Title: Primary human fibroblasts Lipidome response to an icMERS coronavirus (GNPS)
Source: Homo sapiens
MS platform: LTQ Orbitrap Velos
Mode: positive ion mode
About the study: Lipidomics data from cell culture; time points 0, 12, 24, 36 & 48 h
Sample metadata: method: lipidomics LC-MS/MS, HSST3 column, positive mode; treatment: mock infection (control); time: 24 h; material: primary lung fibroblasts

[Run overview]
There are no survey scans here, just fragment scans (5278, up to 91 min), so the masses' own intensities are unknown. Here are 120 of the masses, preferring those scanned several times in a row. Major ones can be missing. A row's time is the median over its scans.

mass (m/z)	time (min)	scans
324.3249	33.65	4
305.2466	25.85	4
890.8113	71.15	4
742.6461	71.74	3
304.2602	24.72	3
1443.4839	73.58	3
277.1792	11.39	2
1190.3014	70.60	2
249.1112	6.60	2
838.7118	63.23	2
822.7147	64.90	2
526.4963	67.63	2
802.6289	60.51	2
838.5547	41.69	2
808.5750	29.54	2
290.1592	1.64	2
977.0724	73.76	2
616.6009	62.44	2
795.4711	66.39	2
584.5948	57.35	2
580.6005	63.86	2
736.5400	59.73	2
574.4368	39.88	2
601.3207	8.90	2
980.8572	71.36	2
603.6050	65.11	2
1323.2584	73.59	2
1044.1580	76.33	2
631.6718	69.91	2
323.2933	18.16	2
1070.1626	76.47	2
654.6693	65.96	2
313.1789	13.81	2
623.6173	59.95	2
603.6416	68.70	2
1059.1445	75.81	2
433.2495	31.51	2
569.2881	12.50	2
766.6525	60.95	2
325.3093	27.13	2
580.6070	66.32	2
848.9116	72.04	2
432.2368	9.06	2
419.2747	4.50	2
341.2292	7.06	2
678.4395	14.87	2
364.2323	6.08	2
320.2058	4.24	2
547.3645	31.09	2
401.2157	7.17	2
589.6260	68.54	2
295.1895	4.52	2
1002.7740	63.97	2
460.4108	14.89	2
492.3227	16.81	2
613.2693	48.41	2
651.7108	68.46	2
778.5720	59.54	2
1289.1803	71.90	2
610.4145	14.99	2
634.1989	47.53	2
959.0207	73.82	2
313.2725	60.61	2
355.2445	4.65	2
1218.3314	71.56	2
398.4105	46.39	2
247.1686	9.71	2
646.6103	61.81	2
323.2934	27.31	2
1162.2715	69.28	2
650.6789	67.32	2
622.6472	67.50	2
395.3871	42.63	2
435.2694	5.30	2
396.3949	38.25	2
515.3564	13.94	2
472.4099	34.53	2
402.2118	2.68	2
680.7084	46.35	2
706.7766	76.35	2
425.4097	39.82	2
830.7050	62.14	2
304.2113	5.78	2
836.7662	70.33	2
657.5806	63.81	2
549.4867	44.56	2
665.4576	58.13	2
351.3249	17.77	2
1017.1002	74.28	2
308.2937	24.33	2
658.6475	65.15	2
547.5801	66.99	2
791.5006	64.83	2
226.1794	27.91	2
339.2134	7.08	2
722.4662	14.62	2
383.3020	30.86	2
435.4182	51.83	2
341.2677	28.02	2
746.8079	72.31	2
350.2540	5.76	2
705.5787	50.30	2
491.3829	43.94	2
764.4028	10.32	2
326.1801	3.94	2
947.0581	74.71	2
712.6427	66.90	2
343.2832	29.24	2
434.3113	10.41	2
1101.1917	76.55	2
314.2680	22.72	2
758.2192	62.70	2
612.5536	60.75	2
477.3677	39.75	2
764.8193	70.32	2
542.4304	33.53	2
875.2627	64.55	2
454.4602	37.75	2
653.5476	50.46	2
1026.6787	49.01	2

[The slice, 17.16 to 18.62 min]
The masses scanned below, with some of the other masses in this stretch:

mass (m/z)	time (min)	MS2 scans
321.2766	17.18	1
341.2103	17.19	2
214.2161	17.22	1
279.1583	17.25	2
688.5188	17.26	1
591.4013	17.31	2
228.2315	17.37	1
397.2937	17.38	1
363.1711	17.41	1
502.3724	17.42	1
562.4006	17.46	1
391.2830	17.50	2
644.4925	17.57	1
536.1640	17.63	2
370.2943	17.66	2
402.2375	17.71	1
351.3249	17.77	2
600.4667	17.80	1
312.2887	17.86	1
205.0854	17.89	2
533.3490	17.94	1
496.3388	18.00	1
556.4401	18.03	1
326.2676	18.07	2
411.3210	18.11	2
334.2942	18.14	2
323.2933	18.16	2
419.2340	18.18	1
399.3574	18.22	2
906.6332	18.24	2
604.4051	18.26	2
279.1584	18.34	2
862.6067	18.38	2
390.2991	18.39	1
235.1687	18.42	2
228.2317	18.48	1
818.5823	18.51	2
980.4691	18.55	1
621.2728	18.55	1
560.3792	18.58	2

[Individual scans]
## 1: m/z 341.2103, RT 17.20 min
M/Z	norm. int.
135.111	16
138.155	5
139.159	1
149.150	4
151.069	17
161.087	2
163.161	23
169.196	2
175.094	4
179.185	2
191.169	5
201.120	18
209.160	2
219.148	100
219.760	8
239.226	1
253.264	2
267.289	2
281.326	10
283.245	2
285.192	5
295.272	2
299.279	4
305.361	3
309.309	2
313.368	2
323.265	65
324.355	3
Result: Composition C22H29O3+; not identified further. A better scan would help confirm this. Much of the strong signal is not assigned to this ion.

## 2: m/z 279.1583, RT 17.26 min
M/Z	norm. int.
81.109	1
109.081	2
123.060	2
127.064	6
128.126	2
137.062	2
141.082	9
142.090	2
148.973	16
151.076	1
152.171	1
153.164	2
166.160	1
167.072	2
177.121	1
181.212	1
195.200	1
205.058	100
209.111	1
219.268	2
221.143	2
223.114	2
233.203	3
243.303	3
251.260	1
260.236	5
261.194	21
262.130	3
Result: Composition C16H23O4+; not identified further. A better scan would help confirm this. Much of the strong signal is not assigned to this ion.

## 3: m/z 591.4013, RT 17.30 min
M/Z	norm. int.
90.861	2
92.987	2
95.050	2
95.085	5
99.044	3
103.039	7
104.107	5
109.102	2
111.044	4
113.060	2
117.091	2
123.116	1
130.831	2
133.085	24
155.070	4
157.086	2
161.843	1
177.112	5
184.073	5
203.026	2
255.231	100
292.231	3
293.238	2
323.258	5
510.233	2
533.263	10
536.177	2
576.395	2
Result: Low-mass fragments fit 103.039 C4H7O3+. Ranked ion formulas (unconfirmed): C31H60O8P+, score 0.30.

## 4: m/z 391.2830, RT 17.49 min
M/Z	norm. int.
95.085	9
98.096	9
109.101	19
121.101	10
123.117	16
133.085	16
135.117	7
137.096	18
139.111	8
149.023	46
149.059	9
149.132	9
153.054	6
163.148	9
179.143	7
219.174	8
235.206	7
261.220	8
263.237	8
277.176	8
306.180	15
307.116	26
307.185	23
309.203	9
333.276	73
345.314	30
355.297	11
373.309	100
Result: Ion formula probably C24H39O4+.

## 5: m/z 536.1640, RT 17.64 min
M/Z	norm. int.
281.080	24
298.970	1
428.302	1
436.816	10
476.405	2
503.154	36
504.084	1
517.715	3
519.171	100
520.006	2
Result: Reads as siloxane background ion. A better scan would help confirm this. Estimated probability 0.93.

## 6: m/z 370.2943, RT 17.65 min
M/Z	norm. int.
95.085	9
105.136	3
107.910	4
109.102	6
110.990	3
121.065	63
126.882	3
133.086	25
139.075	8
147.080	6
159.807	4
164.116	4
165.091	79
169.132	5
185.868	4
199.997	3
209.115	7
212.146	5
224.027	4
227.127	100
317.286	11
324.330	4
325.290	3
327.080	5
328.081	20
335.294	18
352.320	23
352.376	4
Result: Ranked ion formulas (unconfirmed): C21H40NO4+, score 0.64. Assuming C21H40NO4+: fragments: 227.127 C12H19O4+, 165.091 C10H13O2+, 147.080 C10H11O+, 139.075 C8H11O2+, 121.065 C8H9O+, 109.102 C8H13+, 95.085 C7H11+. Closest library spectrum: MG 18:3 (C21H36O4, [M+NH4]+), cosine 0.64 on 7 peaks; too weak to name it.

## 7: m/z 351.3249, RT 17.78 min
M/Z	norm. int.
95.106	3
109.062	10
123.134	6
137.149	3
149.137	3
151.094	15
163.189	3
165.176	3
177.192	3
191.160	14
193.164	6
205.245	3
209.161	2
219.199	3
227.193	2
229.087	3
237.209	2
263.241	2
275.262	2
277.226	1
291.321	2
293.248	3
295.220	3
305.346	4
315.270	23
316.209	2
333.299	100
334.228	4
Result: Ion formula probably C23H43O2+. A better scan would help confirm this. Much of the strong signal is not assigned to this ion.

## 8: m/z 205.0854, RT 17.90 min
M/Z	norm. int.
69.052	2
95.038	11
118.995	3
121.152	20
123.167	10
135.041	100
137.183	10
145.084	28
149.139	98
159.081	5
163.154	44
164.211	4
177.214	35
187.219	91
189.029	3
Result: Ion formula probably C12H13O3+. A better scan would help confirm this. Much of the strong signal is not assigned to this ion.

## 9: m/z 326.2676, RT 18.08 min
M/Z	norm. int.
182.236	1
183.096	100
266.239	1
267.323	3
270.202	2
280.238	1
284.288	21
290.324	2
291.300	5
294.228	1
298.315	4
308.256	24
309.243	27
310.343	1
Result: Ion formula probably C19H36NO3+. Much of the strong signal is not assigned to this ion.

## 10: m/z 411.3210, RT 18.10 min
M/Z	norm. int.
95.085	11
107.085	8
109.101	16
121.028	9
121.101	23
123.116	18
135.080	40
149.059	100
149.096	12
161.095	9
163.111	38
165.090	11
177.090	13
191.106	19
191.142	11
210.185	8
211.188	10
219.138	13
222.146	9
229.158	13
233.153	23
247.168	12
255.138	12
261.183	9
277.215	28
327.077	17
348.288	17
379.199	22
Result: Low-mass fragments fit 123.116 C9H15+, 121.101 C9H13+, 109.101 C8H13+, 107.085 C8H11+, 95.085 C7H11+. Ranked ion formulas (unconfirmed): C26H44NaO2+, score 0.12.

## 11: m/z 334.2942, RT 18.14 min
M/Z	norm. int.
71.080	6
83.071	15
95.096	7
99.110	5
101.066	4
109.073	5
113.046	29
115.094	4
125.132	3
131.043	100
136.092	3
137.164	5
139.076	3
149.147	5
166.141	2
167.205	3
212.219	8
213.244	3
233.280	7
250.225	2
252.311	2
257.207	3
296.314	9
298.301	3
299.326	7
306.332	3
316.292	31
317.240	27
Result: Ion formula probably C18H40NO4+. A better scan would help confirm this. Much of the strong signal is not assigned to this ion.

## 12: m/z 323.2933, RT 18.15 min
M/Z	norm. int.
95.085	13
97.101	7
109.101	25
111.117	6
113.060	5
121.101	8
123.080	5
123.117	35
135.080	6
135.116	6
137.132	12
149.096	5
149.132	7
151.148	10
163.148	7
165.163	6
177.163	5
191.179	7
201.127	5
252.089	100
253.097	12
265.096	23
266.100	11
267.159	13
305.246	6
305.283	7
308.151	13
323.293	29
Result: Composition C21H39O2+; not identified further.

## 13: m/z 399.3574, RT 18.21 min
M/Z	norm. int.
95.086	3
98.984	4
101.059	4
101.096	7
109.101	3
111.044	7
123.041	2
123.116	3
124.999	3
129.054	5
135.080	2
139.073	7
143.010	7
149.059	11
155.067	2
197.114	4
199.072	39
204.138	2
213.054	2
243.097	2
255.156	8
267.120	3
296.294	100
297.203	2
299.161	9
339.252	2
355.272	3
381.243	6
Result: Likely pendecamaine, CCCCCCCCCCCCCCCC(=O)NCCC[N+](C)(C)CC(=O)[O-] or a close isomer (C23H46N2O3, [M+H]+). Estimated probability 0.78. Likely class: Carboxylic acids and derivatives.
Fragment ions: 101.096 = C6H13O+ | 111.044 = C6H7O2+ | 129.054 = C6H9O3+ | 149.059 = C9H9O2+ | 296.294 = C19H38NO+

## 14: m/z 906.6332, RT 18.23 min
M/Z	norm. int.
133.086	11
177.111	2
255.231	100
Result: C44H92NO17+; most likely C44H88O17 as [M+NH4]+. No structure assigned. Estimated probability 0.84.
Fragment ions: 133.086 = C6H13O3+ | 255.231 = C16H31O2+
Structure candidates for C44H88O17 [M+NH4]+, most likely first: CCCCCCCCCCCCCC(=O)OCCOCCOCCOCCOCCOCCOCCOCCOCCOCCOCCOCCOCCOCCOCCO (0.51) | not listed (0.49)

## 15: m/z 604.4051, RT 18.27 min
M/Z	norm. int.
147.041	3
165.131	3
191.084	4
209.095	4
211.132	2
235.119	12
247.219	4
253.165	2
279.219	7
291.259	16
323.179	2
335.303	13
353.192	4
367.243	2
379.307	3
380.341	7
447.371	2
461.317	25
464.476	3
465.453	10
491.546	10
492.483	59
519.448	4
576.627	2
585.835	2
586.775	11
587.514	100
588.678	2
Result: Ion formula probably C31H58NO10+. A better scan would help confirm this. Much of the strong signal is not assigned to this ion.

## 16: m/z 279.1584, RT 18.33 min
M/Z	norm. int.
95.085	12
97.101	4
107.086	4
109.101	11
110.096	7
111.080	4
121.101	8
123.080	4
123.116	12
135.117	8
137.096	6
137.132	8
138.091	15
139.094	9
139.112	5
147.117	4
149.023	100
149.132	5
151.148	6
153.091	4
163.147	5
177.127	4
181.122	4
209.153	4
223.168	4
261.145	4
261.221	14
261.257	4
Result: C16H23O4+; most likely C16H22O4 as [M+H]+. No structure assigned. Estimated probability 0.95.
Fragment ions: 95.085 = C7H11+ | 107.086 = C8H11+ | 109.101 = C8H13+ | 121.101 = C9H13+ | 123.080 = C8H11O+ | 123.116 = C9H15+ | 135.117 = C10H15+ | 137.096 = C9H13O+ | 137.132 = C10H17+ | 139.112 = C9H15O+ | 149.023 = C8H5O3+ | 149.132 = C11H17+ | 151.148 = C11H19+ | 153.091 = C9H13O2+ | 163.147 = C12H19+ | 177.127 = C12H17O+ | 209.153 = C13H21O2+ | 223.168 = C14H23O2+
Structure candidates for C16H22O4 [M+H]+, most likely first: Diisobutyl phthalate, CC(C)COC(=O)c1ccccc1C(=O)OCC(C)C (0.17) | Dibutyl phthalate, CCCCOC(=O)c1ccccc1C(=O)OCCCC (0.15) | MEHP, CCCCC(CC)COC(=O)c1ccccc1C(=O)O (0.14) | Octyl hydrogen phthalate, CCCCCCCCOC(=O)c1ccccc1C(=O)O (0.12) | di-sec-butyl phthalate, CCC(C)OC(=O)c1ccccc1C(=O)OC(C)CC (0.03) | not listed (0.39)

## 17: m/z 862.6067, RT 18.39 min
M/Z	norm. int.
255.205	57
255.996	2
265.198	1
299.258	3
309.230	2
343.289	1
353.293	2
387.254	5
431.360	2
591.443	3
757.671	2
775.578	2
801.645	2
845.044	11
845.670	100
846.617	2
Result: Ion formula probably C42H88NO16+. A better scan would help confirm this. Much of the strong signal is not assigned to this ion.

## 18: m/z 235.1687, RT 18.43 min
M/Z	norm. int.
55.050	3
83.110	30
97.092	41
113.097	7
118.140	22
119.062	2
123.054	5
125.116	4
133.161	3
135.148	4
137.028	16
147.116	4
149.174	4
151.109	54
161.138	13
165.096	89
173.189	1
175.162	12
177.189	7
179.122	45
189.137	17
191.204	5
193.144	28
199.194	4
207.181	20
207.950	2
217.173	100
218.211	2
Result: Composition C15H23O2+; not identified further. A better scan would help confirm this. Much of the strong signal is not assigned to this ion.

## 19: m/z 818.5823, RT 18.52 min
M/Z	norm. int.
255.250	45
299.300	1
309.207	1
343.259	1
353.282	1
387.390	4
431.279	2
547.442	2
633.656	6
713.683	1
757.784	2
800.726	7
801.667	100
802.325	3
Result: Composition C40H84NO15+; not identified further. A better scan would help confirm this. Much of the strong signal is not assigned to this ion.

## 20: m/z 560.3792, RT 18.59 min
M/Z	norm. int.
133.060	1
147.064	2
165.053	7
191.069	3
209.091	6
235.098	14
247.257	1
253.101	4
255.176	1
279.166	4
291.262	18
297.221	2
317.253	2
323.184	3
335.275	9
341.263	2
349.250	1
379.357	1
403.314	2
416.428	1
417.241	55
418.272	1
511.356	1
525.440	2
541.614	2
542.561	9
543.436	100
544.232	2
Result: Ion formula probably C29H54NO9+. A better scan would help confirm this. Much of the strong signal is not assigned to this ion.

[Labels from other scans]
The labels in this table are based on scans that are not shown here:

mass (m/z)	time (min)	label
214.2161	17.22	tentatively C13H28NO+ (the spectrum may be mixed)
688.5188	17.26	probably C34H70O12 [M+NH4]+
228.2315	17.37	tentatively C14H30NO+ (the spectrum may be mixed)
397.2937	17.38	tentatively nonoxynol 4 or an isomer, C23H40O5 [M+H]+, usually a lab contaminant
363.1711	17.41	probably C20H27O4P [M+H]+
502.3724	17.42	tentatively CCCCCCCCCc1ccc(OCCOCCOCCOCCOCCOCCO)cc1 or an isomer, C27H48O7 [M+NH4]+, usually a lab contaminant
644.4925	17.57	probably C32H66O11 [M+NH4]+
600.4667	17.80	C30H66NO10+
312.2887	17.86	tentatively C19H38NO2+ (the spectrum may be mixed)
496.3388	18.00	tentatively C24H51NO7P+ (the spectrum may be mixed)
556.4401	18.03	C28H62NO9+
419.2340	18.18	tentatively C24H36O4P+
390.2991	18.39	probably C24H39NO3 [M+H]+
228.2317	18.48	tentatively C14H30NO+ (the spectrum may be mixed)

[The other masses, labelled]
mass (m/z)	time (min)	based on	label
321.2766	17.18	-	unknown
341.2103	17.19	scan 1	probably C22H29O3+ (the spectrum may be mixed)
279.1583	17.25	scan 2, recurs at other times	probably C16H23O4+ (the spectrum may be mixed) (perhaps background, or a peak's tail)
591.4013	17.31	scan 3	unknown
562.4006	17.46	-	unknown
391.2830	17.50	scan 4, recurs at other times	tentatively C24H39O4+ (perhaps background, or a peak's tail)
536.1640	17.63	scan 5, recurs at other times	probably a siloxane background ion (perhaps background, or a peak's tail)
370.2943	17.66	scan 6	unknown
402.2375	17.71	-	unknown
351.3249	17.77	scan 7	tentatively C23H43O2+ (the spectrum may be mixed)
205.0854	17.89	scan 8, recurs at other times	tentatively C12H13O3+ (the spectrum may be mixed) (perhaps background, or a peak's tail)
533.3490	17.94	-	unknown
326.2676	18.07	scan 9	tentatively C19H36NO3+ (the spectrum may be mixed)
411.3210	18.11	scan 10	unknown
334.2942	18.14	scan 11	tentatively C18H40NO4+ (the spectrum may be mixed)
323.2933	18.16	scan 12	probably C21H39O2+
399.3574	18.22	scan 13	likely pendecamaine or an isomer, C23H46N2O3 [M+H]+, usually a lab contaminant
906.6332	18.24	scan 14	probably C44H88O17 [M+NH4]+
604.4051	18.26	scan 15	tentatively C31H58NO10+ (the spectrum may be mixed)
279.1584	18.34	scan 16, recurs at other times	probably C16H22O4 [M+H]+ (perhaps background, or a peak's tail)
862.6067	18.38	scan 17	tentatively C42H88NO16+ (the spectrum may be mixed)
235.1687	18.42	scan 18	probably C15H23O2+ (the spectrum may be mixed)
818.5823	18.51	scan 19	probably C40H84NO15+ (the spectrum may be mixed)
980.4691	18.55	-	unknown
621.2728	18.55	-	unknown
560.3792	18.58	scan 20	tentatively C29H54NO9+ (the spectrum may be mixed)